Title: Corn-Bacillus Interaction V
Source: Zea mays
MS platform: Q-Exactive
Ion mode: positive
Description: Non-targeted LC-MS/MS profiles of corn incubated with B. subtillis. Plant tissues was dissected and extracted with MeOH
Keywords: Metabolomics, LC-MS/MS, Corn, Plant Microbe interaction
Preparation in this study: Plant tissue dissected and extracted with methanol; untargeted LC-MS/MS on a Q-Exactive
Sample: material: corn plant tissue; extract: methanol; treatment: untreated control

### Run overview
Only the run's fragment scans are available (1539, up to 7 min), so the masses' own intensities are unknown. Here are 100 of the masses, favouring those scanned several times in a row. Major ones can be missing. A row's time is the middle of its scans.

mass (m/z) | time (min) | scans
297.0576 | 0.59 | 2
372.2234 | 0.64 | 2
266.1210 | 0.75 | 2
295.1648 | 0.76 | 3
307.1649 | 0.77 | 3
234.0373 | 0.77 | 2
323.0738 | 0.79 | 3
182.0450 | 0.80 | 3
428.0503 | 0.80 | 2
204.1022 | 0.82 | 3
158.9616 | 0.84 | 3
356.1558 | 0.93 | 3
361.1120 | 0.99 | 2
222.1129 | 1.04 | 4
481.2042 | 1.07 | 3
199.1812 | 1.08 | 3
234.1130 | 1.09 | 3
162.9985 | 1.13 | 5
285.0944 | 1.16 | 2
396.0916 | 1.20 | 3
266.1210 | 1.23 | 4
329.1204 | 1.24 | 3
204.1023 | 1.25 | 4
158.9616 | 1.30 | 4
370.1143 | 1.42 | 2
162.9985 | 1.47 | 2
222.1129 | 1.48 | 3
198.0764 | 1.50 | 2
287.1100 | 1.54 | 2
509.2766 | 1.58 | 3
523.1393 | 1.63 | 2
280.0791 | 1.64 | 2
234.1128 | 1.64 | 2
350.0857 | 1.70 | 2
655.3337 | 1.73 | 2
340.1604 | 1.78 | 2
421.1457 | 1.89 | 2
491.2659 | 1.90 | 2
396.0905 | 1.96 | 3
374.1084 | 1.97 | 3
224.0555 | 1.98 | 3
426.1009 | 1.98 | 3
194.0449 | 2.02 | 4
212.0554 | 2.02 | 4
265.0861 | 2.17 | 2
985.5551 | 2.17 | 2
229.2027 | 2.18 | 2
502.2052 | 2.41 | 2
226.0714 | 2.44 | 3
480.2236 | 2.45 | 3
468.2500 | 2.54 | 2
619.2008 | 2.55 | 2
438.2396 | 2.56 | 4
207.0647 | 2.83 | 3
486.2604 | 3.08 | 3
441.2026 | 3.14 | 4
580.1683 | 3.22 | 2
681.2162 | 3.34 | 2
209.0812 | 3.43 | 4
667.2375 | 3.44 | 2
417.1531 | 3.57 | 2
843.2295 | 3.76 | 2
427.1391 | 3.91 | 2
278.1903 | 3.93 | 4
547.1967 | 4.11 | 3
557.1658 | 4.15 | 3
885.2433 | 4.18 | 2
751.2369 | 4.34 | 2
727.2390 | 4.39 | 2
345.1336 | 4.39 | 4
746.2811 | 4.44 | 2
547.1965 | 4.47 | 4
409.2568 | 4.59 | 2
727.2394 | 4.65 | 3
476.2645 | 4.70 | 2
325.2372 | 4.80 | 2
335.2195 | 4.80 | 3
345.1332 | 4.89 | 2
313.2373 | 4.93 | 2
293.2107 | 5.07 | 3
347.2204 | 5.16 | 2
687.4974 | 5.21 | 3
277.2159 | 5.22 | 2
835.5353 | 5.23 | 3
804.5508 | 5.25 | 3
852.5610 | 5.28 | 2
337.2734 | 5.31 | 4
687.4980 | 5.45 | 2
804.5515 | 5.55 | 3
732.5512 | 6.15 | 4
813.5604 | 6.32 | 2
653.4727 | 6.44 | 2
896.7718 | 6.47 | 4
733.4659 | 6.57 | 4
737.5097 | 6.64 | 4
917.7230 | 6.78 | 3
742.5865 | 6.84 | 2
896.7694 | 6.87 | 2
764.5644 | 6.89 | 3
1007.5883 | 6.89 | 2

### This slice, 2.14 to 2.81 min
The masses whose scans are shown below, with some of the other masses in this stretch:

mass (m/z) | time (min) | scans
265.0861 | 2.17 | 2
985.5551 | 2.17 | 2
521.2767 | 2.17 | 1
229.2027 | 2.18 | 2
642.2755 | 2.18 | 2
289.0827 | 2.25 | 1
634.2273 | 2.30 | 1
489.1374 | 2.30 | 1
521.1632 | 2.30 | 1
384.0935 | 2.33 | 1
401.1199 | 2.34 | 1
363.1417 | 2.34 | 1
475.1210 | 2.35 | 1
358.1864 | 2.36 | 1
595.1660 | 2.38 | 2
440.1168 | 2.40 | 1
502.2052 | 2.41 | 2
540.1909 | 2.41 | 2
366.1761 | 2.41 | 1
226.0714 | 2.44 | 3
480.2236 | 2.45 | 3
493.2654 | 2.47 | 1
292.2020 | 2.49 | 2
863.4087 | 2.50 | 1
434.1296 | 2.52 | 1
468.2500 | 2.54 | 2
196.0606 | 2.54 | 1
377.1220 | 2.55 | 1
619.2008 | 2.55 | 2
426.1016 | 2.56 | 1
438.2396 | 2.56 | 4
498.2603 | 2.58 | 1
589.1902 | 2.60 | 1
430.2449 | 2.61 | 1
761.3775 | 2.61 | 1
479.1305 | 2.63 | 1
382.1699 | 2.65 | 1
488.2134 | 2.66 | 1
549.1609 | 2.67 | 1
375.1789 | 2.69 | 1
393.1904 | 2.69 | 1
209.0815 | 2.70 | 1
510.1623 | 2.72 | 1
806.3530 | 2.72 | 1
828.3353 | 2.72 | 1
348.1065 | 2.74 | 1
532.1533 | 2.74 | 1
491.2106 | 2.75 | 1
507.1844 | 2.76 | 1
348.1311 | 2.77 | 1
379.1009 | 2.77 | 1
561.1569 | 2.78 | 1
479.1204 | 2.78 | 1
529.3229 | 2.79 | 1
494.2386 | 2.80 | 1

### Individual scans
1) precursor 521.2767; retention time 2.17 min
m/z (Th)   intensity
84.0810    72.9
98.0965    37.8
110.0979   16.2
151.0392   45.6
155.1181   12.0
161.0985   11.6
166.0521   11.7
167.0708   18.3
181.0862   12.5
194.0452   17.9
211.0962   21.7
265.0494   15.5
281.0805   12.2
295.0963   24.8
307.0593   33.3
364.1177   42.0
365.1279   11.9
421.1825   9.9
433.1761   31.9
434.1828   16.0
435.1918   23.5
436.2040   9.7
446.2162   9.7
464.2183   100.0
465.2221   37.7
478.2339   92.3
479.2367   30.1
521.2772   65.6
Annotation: Likely formula C29H36N4O5 ([M+H]+, ion C29H37N4O5+). (p = 0.91).
Annotated peaks:
- 521.2772: C29H37N4O5+ (precursor)
- 478.2339: C27H32N3O5+
- 464.2183: C26H30N3O5+
- 436.2040: C28H26N3O2+
- 435.1918: C25H27N2O5+
- 434.1828: C25H26N2O5+•
- 433.1761: C25H25N2O5+
- 365.1279: C21H19NO5+•
- 364.1177: C21H18NO5+
- 307.0593: C18H11O5+
- 295.0963: C18H15O4+
- 281.0805: C17H13O4+
- 265.0494: C16H9O4+
- 211.0962: C11H15O4+
- 194.0452: C9H8NO4+
- 181.0862: C10H13O3+
- 167.0708: C9H11O3+
- 166.0521: C11H6N2+•
- 155.1181: C8H15N2O+
- 151.0392: C8H7O3+
- 98.0965: C6H12N+
- 84.0810: C5H10N+

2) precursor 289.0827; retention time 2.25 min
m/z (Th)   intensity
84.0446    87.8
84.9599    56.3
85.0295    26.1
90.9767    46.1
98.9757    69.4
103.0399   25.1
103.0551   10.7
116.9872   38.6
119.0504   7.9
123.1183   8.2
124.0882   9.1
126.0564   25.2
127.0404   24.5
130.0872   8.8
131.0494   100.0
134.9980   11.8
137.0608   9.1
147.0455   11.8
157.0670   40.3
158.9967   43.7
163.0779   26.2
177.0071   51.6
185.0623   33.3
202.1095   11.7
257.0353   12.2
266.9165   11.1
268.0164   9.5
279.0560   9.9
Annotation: By mass alone: 103.0551 C8H7+, 103.0399 C4H7O3+, 84.0446 C4H6NO+. No formula scored well. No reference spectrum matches.

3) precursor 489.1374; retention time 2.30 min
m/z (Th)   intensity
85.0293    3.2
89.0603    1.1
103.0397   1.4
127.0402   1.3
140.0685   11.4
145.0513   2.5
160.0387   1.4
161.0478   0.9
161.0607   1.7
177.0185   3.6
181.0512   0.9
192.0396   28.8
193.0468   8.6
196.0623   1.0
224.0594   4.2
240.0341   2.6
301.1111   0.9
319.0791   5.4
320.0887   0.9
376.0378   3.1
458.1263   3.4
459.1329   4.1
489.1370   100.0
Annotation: Likely formula C22H26O11 ([M+Na]+, ion C22H26NaO11+). (p = 0.90).
Annotated peaks:
- 489.1370: C22H26NaO11+ (precursor)
- 319.0791: C14H16NaO7+
- 193.0468: C8H10NaO4+
- 192.0396: C8H9NaO4+•
- 177.0185: C9H5O4+
- 161.0607: C10H9O2+
- 103.0397: C4H7O3+
- 85.0293: C4H5O2+

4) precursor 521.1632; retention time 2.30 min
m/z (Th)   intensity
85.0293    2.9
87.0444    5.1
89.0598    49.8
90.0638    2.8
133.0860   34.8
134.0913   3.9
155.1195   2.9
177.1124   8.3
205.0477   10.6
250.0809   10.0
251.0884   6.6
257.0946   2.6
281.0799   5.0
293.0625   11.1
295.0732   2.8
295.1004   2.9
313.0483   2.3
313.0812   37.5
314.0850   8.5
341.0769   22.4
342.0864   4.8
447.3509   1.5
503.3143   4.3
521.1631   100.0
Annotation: Ion formula probably C23H30NaO12+. (p = 0.81).
Annotated peaks:
- 521.1631: C23H30NaO12+ (precursor)
- 295.1004: C9H20NaO9+
- 293.0625: C12H14NaO7+
- 251.0884: C11H16NaO5+
- 250.0809: C11H15NaO5+•
- 205.0477: C9H10NaO4+
- 177.1124: C8H17O4+
- 133.0860: C6H13O3+
- 89.0598: C4H9O2+
- 87.0444: C4H7O2+
- 85.0293: C4H5O2+

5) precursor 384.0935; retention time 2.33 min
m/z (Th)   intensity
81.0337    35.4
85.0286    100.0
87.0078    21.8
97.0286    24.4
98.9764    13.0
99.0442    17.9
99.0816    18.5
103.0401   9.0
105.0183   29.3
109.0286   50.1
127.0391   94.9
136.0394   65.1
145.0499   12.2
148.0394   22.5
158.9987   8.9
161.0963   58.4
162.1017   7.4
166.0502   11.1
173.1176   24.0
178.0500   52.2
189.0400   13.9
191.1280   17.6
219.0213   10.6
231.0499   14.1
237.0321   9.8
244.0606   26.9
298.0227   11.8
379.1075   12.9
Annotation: Likely formula C16H17NO10 ([M+H]+, ion C16H18NO10+). (p = 0.92).
Possible structures for C16H17NO10 [M+H]+ (probability):
- O=C(O)CC(=O)OCC1OC(n2c(=O)oc3ccccc32)C(O)C(O)C1O (in silico) (0.15)
- something else (0.85)
Annotated peaks:
- 244.0606: C13H10NO4+
- 231.0499: C9H11O7+
- 189.0400: C7H9O6+
- 178.0500: C9H8NO3+
- 166.0502: C8H8NO3+
- 161.0963: C11H13O+
- 148.0394: C8H6NO2+
- 145.0499: C6H9O4+
- 136.0394: C7H6NO2+
- 127.0391: C6H7O3+
- 109.0286: C6H5O2+
- 105.0183: C3H5O4+
- 99.0442: C5H7O2+
- 97.0286: C5H5O2+
- 87.0078: C3H3O3+
- 85.0286: C4H5O2+
- 81.0337: C5H5O+

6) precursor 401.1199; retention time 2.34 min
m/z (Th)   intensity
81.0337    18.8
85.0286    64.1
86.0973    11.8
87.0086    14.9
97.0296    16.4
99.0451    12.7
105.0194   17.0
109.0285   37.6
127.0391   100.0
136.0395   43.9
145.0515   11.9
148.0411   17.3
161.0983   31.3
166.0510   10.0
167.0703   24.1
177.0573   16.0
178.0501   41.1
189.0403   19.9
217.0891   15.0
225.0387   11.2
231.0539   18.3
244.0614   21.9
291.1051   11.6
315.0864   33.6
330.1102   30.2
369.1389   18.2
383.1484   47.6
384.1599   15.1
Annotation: Comes out with scan 5, and together they fit one molecule, C16H17NO10, as [M+H]+ there and [M+NH4]+ here. So this ion is probably C16H21N2O10+.
Annotated peaks:
- 244.0614: C13H10NO4+
- 231.0539: C12H9NO4+•
- 225.0387: C10H9O6+
- 189.0403: C7H9O6+
- 178.0501: C9H8NO3+
- 177.0573: C13H7N+•
- 167.0703: C9H11O3+
- 145.0515: C9H7NO+•
- 136.0395: C7H6NO2+
- 127.0391: C6H7O3+
- 109.0285: C6H5O2+
- 99.0451: C5H7O2+
- 87.0086: C3H3O3+
- 86.0973: C5H12N+
- 85.0286: C4H5O2+
- 81.0337: C5H5O+

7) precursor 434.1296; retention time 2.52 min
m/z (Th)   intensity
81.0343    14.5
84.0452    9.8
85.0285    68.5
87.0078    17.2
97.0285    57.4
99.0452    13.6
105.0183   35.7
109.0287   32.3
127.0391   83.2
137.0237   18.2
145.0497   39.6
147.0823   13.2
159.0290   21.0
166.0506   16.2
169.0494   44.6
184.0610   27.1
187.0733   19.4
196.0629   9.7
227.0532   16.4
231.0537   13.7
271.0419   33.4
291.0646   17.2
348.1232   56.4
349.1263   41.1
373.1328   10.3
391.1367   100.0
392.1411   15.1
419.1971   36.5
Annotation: Composition C17H24NO12+; not identified further. (p = 0.99).
Annotated peaks:
- 231.0537: C12H9NO4+•
- 184.0610: C8H10NO4+
- 169.0494: C8H9O4+
- 166.0506: C8H8NO3+
- 159.0290: C6H7O5+
- 145.0497: C6H9O4+
- 137.0237: C7H5O3+
- 127.0391: C6H7O3+
- 109.0287: C6H5O2+
- 105.0183: C3H5O4+
- 97.0285: C5H5O2+
- 87.0078: C3H3O3+
- 85.0285: C4H5O2+
- 81.0343: C5H5O+

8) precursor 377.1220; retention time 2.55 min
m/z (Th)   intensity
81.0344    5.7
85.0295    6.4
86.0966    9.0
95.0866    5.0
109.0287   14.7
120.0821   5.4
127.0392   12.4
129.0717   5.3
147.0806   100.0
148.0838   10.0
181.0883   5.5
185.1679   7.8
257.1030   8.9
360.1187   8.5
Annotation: By mass alone: 127.0392 C6H7O3+, 109.0287 C6H5O2+, 86.0966 C5H12N+. No formula scored well. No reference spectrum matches.

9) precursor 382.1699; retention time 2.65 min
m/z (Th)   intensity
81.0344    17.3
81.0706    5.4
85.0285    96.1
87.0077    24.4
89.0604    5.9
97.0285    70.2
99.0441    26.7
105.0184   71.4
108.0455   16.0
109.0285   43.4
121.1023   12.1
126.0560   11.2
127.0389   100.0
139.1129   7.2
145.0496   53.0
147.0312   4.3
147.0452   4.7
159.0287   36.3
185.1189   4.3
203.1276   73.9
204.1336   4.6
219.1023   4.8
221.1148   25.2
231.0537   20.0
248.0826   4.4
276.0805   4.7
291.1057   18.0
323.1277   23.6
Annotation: Likely formula C15H24O10 ([M+NH4]+, ion C15H28NO10+). (p = 0.98).
Annotated peaks:
- 219.1023: C13H15O3+
- 203.1276: C10H19O4+
- 159.0287: C6H7O5+
- 145.0496: C6H9O4+
- 127.0389: C6H7O3+
- 109.0285: C6H5O2+
- 105.0184: C3H5O4+
- 99.0441: C5H7O2+
- 97.0285: C5H5O2+
- 89.0604: C4H9O2+
- 87.0077: C3H3O3+
- 85.0285: C4H5O2+
- 81.0706: C6H9+
- 81.0344: C5H5O+

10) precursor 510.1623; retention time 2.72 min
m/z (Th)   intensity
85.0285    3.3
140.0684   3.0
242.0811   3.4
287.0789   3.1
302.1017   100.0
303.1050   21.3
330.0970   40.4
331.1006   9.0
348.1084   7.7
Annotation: Likely formula C23H27NO12 ([M+H]+, ion C23H28NO12+). (p = 0.71).
Annotated peaks:
- 348.1084: C17H18NO7+
- 330.0970: C17H16NO6+
- 302.1017: C16H16NO5+

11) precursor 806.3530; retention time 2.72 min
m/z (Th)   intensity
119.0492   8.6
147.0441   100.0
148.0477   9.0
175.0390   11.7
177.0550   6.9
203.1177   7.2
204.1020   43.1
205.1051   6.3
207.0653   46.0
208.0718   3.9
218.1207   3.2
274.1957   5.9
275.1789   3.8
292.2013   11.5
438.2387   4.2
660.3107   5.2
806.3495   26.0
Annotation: Likely formula C42H51N3O13 ([M+H]+, ion C42H52N3O13+). (p = 0.89).
Annotated peaks:
- 806.3495: C42H52N3O13+ (precursor)
- 438.2387: C25H32N3O4+
- 292.2013: C16H26N3O2+
- 207.0653: C11H11O4+
- 204.1020: C12H14NO2+
- 203.1177: C12H15N2O+
- 177.0550: C10H9O3+
- 175.0390: C10H7O3+
- 147.0441: C9H7O2+
- 119.0492: C8H7O+

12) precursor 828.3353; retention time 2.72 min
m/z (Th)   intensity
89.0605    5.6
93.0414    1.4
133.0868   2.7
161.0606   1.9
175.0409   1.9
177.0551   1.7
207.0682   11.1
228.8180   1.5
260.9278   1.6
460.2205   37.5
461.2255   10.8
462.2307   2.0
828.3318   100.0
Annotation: Comes out with scan 11, and the two masses fit one molecule, C42H51N3O13, as [M+H]+ there and [M+Na]+ here. The ion is then C42H51N3NaO13+.
Annotated peaks:
- 828.3318: C42H51N3NaO13+ (precursor)
- 207.0682: C14H9NO+•
- 177.0551: C10H9O3+
- 161.0606: C10H9O2+
- 133.0868: C6H13O3+
- 89.0605: C4H9O2+

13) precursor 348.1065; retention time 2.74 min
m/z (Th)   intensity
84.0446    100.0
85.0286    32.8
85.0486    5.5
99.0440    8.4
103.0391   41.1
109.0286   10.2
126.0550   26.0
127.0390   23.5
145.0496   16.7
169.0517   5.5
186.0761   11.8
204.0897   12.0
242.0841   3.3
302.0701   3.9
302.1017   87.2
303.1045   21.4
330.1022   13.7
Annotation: Composition C17H18NO7+; not identified further. (p = 0.98).
Annotated peaks:
- 302.1017: C16H16NO5+
- 186.0761: C8H12NO4+
- 145.0496: C6H9O4+
- 127.0390: C6H7O3+
- 126.0550: C6H8NO2+
- 109.0286: C6H5O2+
- 103.0391: C4H7O3+
- 99.0440: C5H7O2+
- 85.0286: C4H5O2+
- 84.0446: C4H6NO+

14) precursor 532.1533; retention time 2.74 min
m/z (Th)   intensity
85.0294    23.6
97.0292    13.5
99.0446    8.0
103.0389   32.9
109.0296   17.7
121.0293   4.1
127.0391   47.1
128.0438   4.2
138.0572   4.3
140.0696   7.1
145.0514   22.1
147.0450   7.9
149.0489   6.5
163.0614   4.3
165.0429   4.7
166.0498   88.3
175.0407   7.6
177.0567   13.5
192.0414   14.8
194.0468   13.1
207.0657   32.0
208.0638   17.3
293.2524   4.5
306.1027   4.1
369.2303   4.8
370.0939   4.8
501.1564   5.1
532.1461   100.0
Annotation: By mass alone: 127.0391 C6H7O3+, 103.0389 C4H7O3+, 99.0446 C5H7O2+, 97.0292 C5H5O2+. No formula scored well. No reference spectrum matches.

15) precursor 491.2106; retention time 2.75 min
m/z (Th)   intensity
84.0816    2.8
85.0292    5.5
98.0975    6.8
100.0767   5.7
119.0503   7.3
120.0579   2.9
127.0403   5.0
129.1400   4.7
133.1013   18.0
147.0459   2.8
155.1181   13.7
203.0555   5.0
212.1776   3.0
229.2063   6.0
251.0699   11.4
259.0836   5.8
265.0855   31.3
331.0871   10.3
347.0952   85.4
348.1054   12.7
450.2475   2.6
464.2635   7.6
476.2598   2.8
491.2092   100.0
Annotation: Tentatively Nonioside C, CCCCCCCC(=O)OC1OC(COC2OC(CO)C(O)C(O)C2O)C(O)C(O)C1O or a related isomer (C20H36O12, [M+Na]+). (p = 0.51). Likely class: Fatty Acyls.
Annotated peaks:
- 491.2092: C20H36NaO12+ (precursor)
- 347.0952: C12H20NaO10+
- 331.0871: C10H19O12+
- 265.0855: C17H13O3+
- 251.0699: C16H11O3+
- 203.0555: C8H11O6+
- 133.1013: C10H13+
- 85.0292: C4H5O2+

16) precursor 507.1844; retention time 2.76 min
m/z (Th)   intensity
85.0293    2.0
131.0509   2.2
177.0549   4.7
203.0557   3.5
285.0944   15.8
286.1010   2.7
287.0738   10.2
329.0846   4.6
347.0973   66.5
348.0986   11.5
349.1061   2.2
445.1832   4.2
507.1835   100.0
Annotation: Elutes with scan 15, and the two masses fit one molecule, C20H36O12, as [M+Na]+ there and [M+K]+ here. That would make the ion C20H36KO12+.

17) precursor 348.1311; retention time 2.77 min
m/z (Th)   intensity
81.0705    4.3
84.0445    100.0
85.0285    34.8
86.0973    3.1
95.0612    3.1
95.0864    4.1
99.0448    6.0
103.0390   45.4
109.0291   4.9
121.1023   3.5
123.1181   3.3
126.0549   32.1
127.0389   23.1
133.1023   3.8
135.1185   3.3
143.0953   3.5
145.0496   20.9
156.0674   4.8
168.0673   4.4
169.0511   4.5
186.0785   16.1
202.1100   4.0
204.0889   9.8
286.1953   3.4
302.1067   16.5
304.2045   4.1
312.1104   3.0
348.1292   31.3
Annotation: Composition C14H22NO9+; not identified further. (p = 0.98). Likely class: Organooxygen compounds.
Annotated peaks:
- 348.1292: C14H22NO9+ (precursor)
- 145.0496: C6H9O4+
- 127.0389: C6H7O3+
- 126.0549: C6H8NO2+
- 109.0291: C6H5O2+
- 103.0390: C4H7O3+
- 99.0448: C5H7O2+
- 95.0864: C7H11+
- 85.0285: C4H5O2+
- 84.0445: C4H6NO+
- 81.0705: C6H9+

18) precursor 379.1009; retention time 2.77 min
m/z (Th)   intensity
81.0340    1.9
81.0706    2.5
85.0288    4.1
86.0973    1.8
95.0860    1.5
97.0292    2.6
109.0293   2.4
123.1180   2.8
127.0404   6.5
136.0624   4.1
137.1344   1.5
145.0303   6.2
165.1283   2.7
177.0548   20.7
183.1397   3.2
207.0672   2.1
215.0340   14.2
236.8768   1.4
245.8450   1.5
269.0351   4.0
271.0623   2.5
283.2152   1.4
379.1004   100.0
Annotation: Ion formula probably C16H20NaO9+. This ion alone may not settle the call.

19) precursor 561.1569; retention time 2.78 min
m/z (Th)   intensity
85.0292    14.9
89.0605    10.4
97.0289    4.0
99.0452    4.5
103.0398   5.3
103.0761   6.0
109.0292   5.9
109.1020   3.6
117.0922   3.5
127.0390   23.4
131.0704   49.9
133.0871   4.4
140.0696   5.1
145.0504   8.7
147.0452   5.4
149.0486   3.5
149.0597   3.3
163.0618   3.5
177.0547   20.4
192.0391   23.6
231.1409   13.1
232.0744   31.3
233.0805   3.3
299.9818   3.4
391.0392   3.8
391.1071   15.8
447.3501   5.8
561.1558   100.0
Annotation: By mass alone: 131.0704 C6H11O3+, 127.0390 C6H7O3+, 109.1020 C8H13+, 109.0292 C6H5O2+, 103.0761 C5H11O2+, 103.0398 C4H7O3+, 97.0289 C5H5O2+, 89.0605 C4H9O2+, 85.0292 C4H5O2+. No formula scored well. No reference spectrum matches.

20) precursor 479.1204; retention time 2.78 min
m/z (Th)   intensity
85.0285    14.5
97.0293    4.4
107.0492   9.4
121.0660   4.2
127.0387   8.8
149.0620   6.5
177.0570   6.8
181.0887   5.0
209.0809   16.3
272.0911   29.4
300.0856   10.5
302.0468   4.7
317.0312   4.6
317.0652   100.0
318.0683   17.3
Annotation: Composition C22H23O12+; not identified further. (p = 1.00). Likely class: Flavonoids.
Annotated peaks:
- 317.0652: C16H13O7+
- 300.0856: C13H16O8+•
- 209.0809: C11H13O4+
- 127.0387: C6H7O3+
- 107.0492: C7H7O+
- 97.0293: C5H5O2+
- 85.0285: C4H5O2+

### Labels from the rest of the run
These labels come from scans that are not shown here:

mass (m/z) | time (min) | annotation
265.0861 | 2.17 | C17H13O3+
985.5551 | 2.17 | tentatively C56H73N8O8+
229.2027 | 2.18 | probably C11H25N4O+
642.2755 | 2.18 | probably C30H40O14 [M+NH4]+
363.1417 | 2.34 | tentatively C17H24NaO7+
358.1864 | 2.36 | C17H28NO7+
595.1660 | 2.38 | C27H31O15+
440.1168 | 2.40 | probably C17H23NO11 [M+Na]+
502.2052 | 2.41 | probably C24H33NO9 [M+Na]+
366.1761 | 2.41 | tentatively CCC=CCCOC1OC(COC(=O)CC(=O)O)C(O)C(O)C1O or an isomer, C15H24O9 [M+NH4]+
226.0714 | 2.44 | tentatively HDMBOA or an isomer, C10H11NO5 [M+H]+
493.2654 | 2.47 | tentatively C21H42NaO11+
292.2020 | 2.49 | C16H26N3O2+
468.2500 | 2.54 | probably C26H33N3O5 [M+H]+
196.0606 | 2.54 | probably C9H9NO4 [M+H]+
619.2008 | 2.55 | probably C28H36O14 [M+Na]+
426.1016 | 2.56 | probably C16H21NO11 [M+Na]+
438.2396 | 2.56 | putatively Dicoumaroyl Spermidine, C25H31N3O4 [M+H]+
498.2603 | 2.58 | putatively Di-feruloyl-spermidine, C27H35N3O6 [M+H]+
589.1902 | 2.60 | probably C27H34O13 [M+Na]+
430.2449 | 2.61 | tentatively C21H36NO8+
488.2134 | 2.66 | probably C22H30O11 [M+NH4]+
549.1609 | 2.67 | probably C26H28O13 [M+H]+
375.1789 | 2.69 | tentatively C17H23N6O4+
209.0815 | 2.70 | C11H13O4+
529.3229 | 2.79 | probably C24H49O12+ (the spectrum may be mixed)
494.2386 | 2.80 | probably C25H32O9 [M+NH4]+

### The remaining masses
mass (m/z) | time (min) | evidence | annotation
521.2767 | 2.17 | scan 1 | probably C29H36N4O5 [M+H]+
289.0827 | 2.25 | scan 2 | unlabelled
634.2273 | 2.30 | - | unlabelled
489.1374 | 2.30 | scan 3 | probably C22H26O11 [M+Na]+
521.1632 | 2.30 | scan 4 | tentatively C23H30NaO12+
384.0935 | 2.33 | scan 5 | probably C16H17NO10 [M+H]+
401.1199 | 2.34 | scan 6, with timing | probably [M+NH4]+ of the molecule that gives 384.0935 (C16H17NO10)
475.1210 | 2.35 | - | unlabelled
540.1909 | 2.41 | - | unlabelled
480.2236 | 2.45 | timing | probably [M+H]+ of the molecule that gives 502.2052 (C24H33NO9)
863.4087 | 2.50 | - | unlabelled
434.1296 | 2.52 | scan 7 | C17H24NO12+
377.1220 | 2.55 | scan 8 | unlabelled
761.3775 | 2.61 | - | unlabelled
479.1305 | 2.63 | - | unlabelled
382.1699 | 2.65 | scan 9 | probably C15H24O10 [M+NH4]+
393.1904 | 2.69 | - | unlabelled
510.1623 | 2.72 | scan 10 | probably C23H27NO12 [M+H]+
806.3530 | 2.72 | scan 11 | probably C42H51N3O13 [M+H]+
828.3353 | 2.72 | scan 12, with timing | probably [M+Na]+ of the molecule that gives 806.3530 (C42H51N3O13)
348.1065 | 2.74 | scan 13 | C17H18NO7+
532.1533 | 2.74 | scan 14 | unlabelled
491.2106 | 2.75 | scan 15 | tentatively Nonioside C or an isomer, C20H36O12 [M+Na]+
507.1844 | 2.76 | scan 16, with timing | probably [M+K]+ of the molecule that gives 491.2106 (tentatively Nonioside C or an isomer)
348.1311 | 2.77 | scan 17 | C14H22NO9+
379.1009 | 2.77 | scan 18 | tentatively C16H20NaO9+
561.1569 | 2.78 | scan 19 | unlabelled
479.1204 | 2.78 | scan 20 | C22H23O12+

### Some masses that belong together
- At 2.33 min, 2 masses probably come from one molecule, C16H17NO10: 384.0935 [M+H]+ and 401.1199 [M+NH4]+.
- At 2.41 min, 2 masses probably come from one molecule, C24H33NO9: 502.2052 [M+Na]+ and 480.2236 [M+H]+.
- At 2.72 min, 2 masses probably come from one molecule, C42H51N3O13: 806.3530 [M+H]+ and 828.3353 [M+Na]+.
- At 2.75 min, 2 masses probably come from one molecule, tentatively Nonioside C or an isomer (C20H36O12): 491.2106 [M+Na]+ and 507.1844 [M+K]+.